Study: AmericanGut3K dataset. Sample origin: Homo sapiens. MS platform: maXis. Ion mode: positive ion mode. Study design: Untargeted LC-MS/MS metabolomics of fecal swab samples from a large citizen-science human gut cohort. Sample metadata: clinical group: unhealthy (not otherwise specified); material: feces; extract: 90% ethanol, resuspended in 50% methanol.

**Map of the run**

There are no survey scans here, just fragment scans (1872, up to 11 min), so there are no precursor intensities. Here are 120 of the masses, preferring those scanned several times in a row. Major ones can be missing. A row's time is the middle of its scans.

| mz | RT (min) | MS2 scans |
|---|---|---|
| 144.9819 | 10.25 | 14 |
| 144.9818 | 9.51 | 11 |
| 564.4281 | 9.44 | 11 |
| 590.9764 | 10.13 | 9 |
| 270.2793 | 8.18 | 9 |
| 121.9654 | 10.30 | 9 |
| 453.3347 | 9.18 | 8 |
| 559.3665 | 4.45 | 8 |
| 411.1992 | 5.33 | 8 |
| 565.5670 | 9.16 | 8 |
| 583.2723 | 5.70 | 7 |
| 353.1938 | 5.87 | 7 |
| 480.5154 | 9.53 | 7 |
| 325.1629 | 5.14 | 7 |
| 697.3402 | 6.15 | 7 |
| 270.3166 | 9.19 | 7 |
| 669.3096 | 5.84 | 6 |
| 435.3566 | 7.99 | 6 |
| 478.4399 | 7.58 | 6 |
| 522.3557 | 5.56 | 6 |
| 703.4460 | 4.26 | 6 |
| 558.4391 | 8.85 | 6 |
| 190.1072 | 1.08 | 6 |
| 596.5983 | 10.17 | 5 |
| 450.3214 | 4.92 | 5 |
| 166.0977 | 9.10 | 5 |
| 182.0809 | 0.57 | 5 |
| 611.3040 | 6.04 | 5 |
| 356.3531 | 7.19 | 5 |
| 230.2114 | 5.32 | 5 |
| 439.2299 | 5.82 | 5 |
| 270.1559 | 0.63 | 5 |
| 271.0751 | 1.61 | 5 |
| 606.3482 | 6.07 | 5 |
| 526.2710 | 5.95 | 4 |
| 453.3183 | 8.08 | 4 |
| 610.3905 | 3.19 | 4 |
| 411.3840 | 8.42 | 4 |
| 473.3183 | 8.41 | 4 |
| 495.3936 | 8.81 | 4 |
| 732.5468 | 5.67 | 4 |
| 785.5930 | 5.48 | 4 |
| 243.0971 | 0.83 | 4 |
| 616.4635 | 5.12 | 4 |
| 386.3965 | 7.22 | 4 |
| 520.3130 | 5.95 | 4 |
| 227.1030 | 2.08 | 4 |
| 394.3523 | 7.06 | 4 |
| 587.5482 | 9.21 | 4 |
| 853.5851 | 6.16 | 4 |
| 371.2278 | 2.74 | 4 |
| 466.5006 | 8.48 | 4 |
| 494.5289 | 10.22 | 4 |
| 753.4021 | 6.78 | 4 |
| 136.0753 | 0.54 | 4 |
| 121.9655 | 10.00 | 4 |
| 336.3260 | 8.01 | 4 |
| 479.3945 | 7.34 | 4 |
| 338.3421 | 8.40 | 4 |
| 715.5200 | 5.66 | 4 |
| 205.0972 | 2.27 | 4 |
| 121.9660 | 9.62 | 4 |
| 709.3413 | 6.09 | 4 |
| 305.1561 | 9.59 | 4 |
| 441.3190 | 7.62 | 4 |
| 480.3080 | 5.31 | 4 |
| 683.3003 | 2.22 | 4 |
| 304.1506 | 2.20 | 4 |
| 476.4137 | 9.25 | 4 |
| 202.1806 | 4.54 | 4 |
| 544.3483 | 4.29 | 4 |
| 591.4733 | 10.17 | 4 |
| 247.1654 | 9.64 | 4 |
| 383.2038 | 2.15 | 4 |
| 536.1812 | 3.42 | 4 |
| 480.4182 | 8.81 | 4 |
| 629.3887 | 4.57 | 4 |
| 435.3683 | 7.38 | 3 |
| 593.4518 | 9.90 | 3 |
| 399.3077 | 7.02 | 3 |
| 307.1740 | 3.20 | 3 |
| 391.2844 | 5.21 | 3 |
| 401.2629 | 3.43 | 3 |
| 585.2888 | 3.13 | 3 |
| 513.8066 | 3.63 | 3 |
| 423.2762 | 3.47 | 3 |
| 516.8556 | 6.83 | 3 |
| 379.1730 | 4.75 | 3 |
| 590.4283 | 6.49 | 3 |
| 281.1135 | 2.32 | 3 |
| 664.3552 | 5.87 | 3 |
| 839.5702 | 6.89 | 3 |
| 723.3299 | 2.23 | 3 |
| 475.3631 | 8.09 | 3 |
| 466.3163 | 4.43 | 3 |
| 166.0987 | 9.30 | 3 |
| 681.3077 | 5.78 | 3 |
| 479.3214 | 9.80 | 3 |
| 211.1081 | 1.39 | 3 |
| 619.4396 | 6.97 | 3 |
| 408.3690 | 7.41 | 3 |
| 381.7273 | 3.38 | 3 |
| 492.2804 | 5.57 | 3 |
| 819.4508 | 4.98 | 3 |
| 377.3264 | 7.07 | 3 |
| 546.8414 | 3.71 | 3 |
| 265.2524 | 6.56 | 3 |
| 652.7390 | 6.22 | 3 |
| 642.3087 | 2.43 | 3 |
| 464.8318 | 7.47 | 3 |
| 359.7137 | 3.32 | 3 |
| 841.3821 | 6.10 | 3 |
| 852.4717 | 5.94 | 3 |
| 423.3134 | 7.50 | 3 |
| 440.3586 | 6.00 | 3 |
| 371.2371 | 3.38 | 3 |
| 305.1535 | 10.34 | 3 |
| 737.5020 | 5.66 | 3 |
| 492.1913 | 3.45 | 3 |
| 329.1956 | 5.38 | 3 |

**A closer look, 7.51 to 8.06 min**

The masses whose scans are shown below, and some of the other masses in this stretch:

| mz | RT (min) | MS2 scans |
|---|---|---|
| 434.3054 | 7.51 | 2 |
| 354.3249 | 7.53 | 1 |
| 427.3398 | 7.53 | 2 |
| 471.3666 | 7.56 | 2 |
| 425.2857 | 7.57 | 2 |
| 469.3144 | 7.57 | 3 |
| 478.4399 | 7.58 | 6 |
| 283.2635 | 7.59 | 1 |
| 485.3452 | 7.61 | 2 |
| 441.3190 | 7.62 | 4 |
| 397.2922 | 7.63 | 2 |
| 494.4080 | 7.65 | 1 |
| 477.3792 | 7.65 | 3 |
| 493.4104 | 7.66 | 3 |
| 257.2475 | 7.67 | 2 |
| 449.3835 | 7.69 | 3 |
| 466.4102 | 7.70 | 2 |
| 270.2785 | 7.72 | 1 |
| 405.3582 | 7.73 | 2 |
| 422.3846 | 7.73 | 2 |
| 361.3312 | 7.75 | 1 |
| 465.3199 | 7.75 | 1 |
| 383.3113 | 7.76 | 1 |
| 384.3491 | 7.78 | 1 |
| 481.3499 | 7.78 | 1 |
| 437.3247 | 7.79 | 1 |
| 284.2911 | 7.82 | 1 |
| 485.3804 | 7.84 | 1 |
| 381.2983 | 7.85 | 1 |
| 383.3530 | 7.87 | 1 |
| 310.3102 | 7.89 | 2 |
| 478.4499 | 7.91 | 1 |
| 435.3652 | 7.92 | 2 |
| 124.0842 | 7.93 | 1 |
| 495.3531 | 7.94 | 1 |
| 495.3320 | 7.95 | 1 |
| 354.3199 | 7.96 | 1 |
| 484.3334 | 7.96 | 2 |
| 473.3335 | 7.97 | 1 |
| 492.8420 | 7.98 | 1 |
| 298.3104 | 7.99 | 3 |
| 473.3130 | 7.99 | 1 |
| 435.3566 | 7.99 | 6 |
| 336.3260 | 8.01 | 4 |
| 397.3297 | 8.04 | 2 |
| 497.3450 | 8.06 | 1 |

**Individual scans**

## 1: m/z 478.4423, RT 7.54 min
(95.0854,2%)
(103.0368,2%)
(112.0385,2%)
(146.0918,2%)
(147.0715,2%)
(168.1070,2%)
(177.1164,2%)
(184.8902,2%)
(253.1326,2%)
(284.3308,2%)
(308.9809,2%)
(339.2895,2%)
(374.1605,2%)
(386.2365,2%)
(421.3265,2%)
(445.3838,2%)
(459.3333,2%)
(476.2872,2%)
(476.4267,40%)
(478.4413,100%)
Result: Tentative formulas, best first: C34H56N+ 0.34. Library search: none.

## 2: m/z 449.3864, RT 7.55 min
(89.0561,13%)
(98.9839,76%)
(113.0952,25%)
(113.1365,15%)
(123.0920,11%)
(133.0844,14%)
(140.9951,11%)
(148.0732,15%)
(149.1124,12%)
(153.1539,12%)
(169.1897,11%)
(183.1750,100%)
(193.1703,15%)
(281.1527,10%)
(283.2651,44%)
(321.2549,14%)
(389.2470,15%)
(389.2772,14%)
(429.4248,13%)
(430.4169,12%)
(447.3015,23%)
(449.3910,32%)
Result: Tentative composition C25H53O6+. A better scan would help confirm this. Much of the strong signal is not assigned to this ion.

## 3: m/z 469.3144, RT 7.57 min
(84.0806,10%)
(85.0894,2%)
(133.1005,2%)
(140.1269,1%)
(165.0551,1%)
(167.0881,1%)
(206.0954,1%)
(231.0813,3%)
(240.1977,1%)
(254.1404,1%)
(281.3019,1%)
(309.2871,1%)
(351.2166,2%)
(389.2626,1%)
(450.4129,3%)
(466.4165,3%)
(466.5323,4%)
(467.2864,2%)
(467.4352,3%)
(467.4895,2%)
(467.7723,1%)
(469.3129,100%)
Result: Small ions: 133.1005 C10H13+, 84.0806 C5H10N+. Often a marker: 84.0806 (lysine or pipecolate immonium); isomers are possible. No formula scored well. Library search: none.

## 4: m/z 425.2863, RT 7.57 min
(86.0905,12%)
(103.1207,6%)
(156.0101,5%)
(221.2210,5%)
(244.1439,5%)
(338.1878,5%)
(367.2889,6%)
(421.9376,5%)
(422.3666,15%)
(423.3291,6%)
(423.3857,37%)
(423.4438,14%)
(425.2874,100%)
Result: Tentative composition C22H42NaO6+. A better scan would help confirm this.

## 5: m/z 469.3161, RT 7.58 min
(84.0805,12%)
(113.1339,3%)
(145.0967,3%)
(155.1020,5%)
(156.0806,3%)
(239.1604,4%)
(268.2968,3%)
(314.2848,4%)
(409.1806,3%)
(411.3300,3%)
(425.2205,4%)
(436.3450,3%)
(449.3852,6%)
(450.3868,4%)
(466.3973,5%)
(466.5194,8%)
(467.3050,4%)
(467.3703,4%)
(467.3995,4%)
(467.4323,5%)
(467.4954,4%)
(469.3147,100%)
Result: Small ions: 156.0806 C11H10N+, 145.0967 C6H13N2O2+, 84.0805 C5H10N+. Often a marker: 84.0805 (lysine or pipecolate immonium); isomers are possible. No formula scored well. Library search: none.

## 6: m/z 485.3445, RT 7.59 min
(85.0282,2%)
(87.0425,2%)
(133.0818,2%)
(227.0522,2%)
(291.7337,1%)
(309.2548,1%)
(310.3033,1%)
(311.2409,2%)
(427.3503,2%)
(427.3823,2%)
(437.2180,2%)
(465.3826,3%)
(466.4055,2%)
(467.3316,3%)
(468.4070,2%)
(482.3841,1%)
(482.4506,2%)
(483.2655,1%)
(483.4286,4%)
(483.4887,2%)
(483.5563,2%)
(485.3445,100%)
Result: Tentative composition C25H50NaO7+.

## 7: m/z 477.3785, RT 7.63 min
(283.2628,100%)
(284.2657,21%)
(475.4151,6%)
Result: Tentative composition C26H53O7+. This ion alone may not settle the call.
Assigned peaks:
283.2628 C18H35O2+

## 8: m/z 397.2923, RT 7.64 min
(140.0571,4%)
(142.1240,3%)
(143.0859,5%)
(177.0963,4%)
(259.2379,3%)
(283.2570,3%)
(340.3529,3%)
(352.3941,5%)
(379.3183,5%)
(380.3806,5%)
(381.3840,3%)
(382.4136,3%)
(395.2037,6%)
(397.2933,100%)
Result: Tentative composition C21H42NaO5+. This ion alone may not settle the call.

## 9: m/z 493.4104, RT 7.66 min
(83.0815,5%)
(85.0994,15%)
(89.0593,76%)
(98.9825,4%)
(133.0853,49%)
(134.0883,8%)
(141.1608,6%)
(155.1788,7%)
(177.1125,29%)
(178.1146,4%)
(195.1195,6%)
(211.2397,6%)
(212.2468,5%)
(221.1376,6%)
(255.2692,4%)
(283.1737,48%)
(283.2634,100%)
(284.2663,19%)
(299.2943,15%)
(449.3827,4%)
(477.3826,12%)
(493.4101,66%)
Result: Ion C27H57O7+, likely [M+H]+ of C27H56O7; structure open. Class: Organooxygen compounds. A better scan would help confirm this.
Assigned peaks:
493.4101 precursor
449.3827 C25H53O6+ loss of C2H4O
299.2943 C19H39O2+
283.1737 C12H27O7+
255.2692 C17H35O+
155.1788 C11H23+
Structure candidates for C27H56O7 [M+H]+, most likely first:
CCCCCCCCCCCCCCCOCCOCCOCCOCCOCCOCCO (0.41)
CC(C)CCCC(C)CCCC(C)CCOCCOCCOCCOCCOCCOCCO (0.03)
not listed (0.56)

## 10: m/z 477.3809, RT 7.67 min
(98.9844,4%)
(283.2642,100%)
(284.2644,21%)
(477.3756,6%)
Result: [M+H]+ of C26H52O7; a weak lead is CCCCCCCCCCCCCCCC(=O)OCCOCCOCCOCCOCCO or something close to it. Class: Fatty Acyls.
Assigned peaks:
477.3756 precursor
283.2642 C18H35O2+

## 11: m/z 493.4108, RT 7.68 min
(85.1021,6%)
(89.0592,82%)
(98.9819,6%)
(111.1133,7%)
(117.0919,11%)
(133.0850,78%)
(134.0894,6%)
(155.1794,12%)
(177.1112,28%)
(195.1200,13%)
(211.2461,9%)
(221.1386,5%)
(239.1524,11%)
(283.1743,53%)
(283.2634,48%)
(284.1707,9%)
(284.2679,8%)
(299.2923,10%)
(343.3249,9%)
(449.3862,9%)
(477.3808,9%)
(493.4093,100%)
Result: Ion C27H57O7+, likely [M+H]+ of C27H56O7; structure open. Class: Organooxygen compounds. A better scan would help confirm this.
Assigned peaks:
493.4093 precursor
299.2923 C19H39O2+
283.1743 C12H27O7+
155.1794 C11H23+
Structure candidates for C27H56O7 [M+H]+, most likely first:
CCCCCCCCCCCCCCCOCCOCCOCCOCCOCCOCCO (0.41)
CC(C)CCCC(C)CCCC(C)CCOCCOCCOCCOCCOCCOCCO (0.03)
not listed (0.56)

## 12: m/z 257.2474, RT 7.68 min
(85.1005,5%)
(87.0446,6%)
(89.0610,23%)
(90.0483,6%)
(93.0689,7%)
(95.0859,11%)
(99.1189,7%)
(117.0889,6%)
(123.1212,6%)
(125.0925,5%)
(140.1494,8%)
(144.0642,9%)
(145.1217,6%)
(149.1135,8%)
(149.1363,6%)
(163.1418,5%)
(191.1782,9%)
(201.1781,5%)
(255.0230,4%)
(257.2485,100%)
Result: Ion C16H33O2+, likely [M+H]+ of C16H32O2; structure open.

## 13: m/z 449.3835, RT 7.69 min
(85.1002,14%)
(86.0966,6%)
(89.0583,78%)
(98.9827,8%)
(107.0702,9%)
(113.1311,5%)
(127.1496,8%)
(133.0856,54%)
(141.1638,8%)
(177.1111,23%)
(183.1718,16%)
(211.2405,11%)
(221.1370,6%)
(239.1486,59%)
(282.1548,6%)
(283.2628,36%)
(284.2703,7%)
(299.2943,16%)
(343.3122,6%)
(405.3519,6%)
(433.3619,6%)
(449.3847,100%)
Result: Composition C25H53O6+; not identified further. Class: Organooxygen compounds.
Assigned peaks:
449.3847 precursor
299.2943 C19H39O2+
239.1486 C10H23O6+
211.2405 C15H31+
141.1638 C10H21+
107.0702 C4H11O3+
85.1002 C6H13+

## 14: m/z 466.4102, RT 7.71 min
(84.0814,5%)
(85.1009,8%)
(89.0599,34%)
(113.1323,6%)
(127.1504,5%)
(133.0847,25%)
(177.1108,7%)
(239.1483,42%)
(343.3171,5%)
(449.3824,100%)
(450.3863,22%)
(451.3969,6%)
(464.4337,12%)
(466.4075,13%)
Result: [M+NH4]+ of C25H52O6; a weak lead is CCCCCCCCCCCCCCCOCCOCCOCCOCCOCCO or something close to it.
Assigned peaks:
466.4075 precursor
449.3824 C25H53O6+ loss of NH3
239.1483 C10H23O6+
113.1323 C8H17+
85.1009 C6H13+

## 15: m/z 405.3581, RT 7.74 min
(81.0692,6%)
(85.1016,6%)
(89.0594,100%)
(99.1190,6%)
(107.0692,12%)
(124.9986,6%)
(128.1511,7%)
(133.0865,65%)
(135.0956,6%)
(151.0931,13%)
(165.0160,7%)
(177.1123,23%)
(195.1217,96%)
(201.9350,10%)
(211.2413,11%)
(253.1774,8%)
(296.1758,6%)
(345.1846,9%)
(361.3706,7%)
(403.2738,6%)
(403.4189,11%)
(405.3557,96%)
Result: [M+H]+ of C23H48O5; a weak lead is 2-[2-[2-(2-pentadecoxyethoxy)ethoxy]ethoxy]ethanol, CCCCCCCCCCCCCCCOCCOCCOCCOCCO or something close to it. Class: Organooxygen compounds.
Assigned peaks:
405.3557 precursor
211.2413 C15H31+
195.1217 C8H19O5+
107.0692 C4H11O3+
85.1016 C6H13+
81.0692 C6H9+

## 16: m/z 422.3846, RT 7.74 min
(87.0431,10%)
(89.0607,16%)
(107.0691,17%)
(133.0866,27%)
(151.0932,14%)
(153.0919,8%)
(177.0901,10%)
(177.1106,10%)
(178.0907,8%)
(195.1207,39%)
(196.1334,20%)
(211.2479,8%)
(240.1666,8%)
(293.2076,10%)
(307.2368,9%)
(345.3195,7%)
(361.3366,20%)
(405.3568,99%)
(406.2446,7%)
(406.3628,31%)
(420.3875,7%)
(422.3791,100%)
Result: Appears at about the same time as scan 15, and the two masses fit one molecule, C23H48O5, as [M+H]+ there and [M+NH4]+ here. From this scan alone: Precursor loses NH3 to 405.3568. Small ions: 133.0866 C6H13O3+, 107.0691 C4H11O3+, 87.0431 C4H7O2+. Often a marker: 133.0866 (polyethylene glycol unit); isomers are possible. No formula scored well. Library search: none.

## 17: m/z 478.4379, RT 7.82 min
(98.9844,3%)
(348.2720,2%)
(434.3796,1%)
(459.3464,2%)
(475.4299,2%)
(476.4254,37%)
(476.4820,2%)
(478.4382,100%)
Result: Tentative formulas, best first: C34H56N+ 0.17. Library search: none.

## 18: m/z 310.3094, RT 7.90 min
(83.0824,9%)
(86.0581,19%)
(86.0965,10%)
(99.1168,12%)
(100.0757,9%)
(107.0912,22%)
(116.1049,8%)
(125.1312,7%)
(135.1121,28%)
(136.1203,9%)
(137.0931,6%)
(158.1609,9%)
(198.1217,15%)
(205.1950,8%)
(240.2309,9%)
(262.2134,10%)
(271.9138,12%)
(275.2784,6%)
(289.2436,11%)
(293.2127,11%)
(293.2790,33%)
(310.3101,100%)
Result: Tentative composition C20H40NO+. A better scan would help confirm this.

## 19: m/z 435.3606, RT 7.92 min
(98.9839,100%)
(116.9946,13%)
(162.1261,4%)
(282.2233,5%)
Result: [M+H]+ of C24H51O4P; probably Tris(2-ethylhexyl)phosphate, CCCCC(CC)COP(=O)(OCC(CC)CCCC)OCC(CC)CCCC or a near isomer. A better scan would help confirm this.
Assigned peaks:
98.9839 H4O4P+
Structure candidates for C24H51O4P [M+H]+, most likely first:
Tris(2-ethylhexyl)phosphate, CCCCC(CC)COP(=O)(OCC(CC)CCCC)OCC(CC)CCCC (0.35)
not listed (0.65)

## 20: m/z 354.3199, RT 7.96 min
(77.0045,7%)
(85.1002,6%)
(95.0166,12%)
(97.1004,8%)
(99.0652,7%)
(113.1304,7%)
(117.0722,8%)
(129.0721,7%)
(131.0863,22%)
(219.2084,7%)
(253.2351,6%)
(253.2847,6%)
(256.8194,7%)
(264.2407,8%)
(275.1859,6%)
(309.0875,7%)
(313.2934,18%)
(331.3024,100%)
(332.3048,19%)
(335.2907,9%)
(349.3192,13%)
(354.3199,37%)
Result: Small ions: 131.0863 C10H11+, 97.1004 C7H13+, 85.1002 C6H13+. No formula scored well. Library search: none.

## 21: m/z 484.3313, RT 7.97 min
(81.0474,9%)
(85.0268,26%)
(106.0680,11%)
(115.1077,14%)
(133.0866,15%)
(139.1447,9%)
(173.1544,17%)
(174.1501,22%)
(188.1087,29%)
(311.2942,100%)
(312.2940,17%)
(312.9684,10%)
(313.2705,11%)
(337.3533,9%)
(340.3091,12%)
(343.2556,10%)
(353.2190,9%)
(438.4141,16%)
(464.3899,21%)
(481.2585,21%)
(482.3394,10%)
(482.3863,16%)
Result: Small ions: 173.1544 C10H21O2+, 133.0866 C6H13O3+. Often a marker: 133.0866 (polyethylene glycol unit); isomers are possible. No formula scored well. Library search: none.

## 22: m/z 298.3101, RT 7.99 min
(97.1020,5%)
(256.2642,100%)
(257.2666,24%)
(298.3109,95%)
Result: Ion C19H40NO+, likely [M+H]+ of C19H39NO; structure open.
Assigned peaks:
298.3109 precursor
256.2642 C16H34NO+ loss of C3H6
97.1020 C7H13+

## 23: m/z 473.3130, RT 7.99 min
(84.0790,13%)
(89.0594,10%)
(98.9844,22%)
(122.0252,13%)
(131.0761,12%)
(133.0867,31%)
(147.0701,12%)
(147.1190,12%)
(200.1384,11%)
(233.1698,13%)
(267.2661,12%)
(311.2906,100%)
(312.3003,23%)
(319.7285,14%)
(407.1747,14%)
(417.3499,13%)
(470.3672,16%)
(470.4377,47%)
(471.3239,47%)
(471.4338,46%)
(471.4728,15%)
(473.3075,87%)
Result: Appears at about the same time as scan 19, and together they fit one molecule, C24H51O4P, as [M+H]+ there and [M+K]+ here. Going by this scan only: Small ions: 89.0594 C4H9O2+. No formula scored well. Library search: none.

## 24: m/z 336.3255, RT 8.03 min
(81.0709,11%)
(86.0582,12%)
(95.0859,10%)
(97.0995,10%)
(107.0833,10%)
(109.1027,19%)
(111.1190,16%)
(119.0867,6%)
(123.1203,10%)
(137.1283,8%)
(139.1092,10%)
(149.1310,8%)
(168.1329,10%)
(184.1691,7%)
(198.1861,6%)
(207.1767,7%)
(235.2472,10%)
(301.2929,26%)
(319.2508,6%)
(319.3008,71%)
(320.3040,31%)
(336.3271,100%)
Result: Composition C22H42NO+; not identified further. A better scan would help confirm this.

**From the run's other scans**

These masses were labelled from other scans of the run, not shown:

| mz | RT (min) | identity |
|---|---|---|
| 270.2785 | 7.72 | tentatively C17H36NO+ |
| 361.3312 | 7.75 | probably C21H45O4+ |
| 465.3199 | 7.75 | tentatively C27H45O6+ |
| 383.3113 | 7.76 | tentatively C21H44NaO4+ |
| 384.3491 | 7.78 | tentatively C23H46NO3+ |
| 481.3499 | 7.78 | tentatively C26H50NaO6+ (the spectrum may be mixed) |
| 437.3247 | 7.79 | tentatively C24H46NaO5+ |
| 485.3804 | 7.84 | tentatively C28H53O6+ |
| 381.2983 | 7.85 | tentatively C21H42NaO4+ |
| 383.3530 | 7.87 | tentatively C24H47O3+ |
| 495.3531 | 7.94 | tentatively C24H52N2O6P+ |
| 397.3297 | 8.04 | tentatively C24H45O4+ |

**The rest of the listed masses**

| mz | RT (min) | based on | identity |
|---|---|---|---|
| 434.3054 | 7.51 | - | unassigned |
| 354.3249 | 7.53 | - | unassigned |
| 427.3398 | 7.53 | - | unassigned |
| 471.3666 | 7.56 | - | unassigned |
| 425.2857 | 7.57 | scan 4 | tentatively C22H42NaO6+ |
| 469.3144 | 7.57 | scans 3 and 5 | unassigned |
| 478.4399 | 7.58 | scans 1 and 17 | unassigned |
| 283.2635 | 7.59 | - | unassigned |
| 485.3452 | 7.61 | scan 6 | tentatively C25H50NaO7+ |
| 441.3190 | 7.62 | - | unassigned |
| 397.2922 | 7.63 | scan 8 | tentatively C21H42NaO5+ |
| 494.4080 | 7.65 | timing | probably [M+NH4]+ of the molecule that gives 477.3792 (tentatively CCCCCCCCCCCCCCCC(=O)OCCOCCOCCOCCOCCO or an isomer), usually a lab contaminant |
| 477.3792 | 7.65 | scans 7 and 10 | tentatively CCCCCCCCCCCCCCCC(=O)OCCOCCOCCOCCOCCO or an isomer, C26H52O7 [M+H]+, usually a lab contaminant |
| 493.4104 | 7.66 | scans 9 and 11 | probably C27H56O7 [M+H]+ |
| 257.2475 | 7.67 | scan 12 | probably C16H32O2 [M+H]+ |
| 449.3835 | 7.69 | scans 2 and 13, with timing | probably [M+H]+ of the molecule that gives 466.4102 (tentatively CCCCCCCCCCCCCCCOCCOCCOCCOCCOCCO or an isomer), usually a lab contaminant |
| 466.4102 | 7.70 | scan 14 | tentatively CCCCCCCCCCCCCCCOCCOCCOCCOCCOCCO or an isomer, C25H52O6 [M+NH4]+, usually a lab contaminant |
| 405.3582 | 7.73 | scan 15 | tentatively 2-[2-[2-(2-pentadecoxyethoxy)ethoxy]ethoxy]ethanol or an isomer, C23H48O5 [M+H]+, usually a lab contaminant |
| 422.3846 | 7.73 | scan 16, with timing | probably [M+NH4]+ of the molecule that gives 405.3582 (C23H48O5), usually a lab contaminant |
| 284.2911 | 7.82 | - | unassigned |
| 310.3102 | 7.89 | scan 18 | tentatively C20H40NO+ |
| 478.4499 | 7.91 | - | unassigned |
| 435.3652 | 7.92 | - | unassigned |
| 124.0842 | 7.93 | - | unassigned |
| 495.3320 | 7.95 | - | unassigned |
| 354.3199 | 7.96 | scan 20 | unassigned |
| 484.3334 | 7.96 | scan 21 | unassigned |
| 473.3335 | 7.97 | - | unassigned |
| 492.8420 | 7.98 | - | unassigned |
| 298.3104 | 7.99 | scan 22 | probably C19H39NO [M+H]+ |
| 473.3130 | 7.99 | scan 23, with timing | probably [M+K]+ of the molecule that gives 435.3566 (likely Tris(2-ethylhexyl)phosphate or an isomer), usually a lab contaminant |
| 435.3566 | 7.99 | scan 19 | likely Tris(2-ethylhexyl)phosphate or an isomer, C24H51O4P [M+H]+, usually a lab contaminant |
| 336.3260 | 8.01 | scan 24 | probably C22H42NO+ |
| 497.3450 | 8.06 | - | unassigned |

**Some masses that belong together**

- At 7.65 min, 2 masses probably come from one molecule, tentatively CCCCCCCCCCCCCCCC(=O)OCCOCCOCCOCCOCCO or an isomer (C26H52O7), usually a lab contaminant: 477.3792 [M+H]+ and 494.4080 [M+NH4]+.
- At 7.70 min, 2 masses probably come from one molecule, tentatively CCCCCCCCCCCCCCCOCCOCCOCCOCCOCCO or an isomer (C25H52O6), usually a lab contaminant: 466.4102 [M+NH4]+ and 449.3835 [M+H]+.
- At 7.73 min, 2 masses probably come from one molecule, tentatively 2-[2-[2-(2-pentadecoxyethoxy)ethoxy]ethoxy]ethanol or an isomer (C23H48O5), usually a lab contaminant: 405.3582 [M+H]+ and 422.3846 [M+NH4]+.
- At 7.99 min, 2 masses probably come from one molecule, likely Tris(2-ethylhexyl)phosphate or an isomer (C24H51O4P), usually a lab contaminant: 435.3566 [M+H]+ and 473.3130 [M+K]+.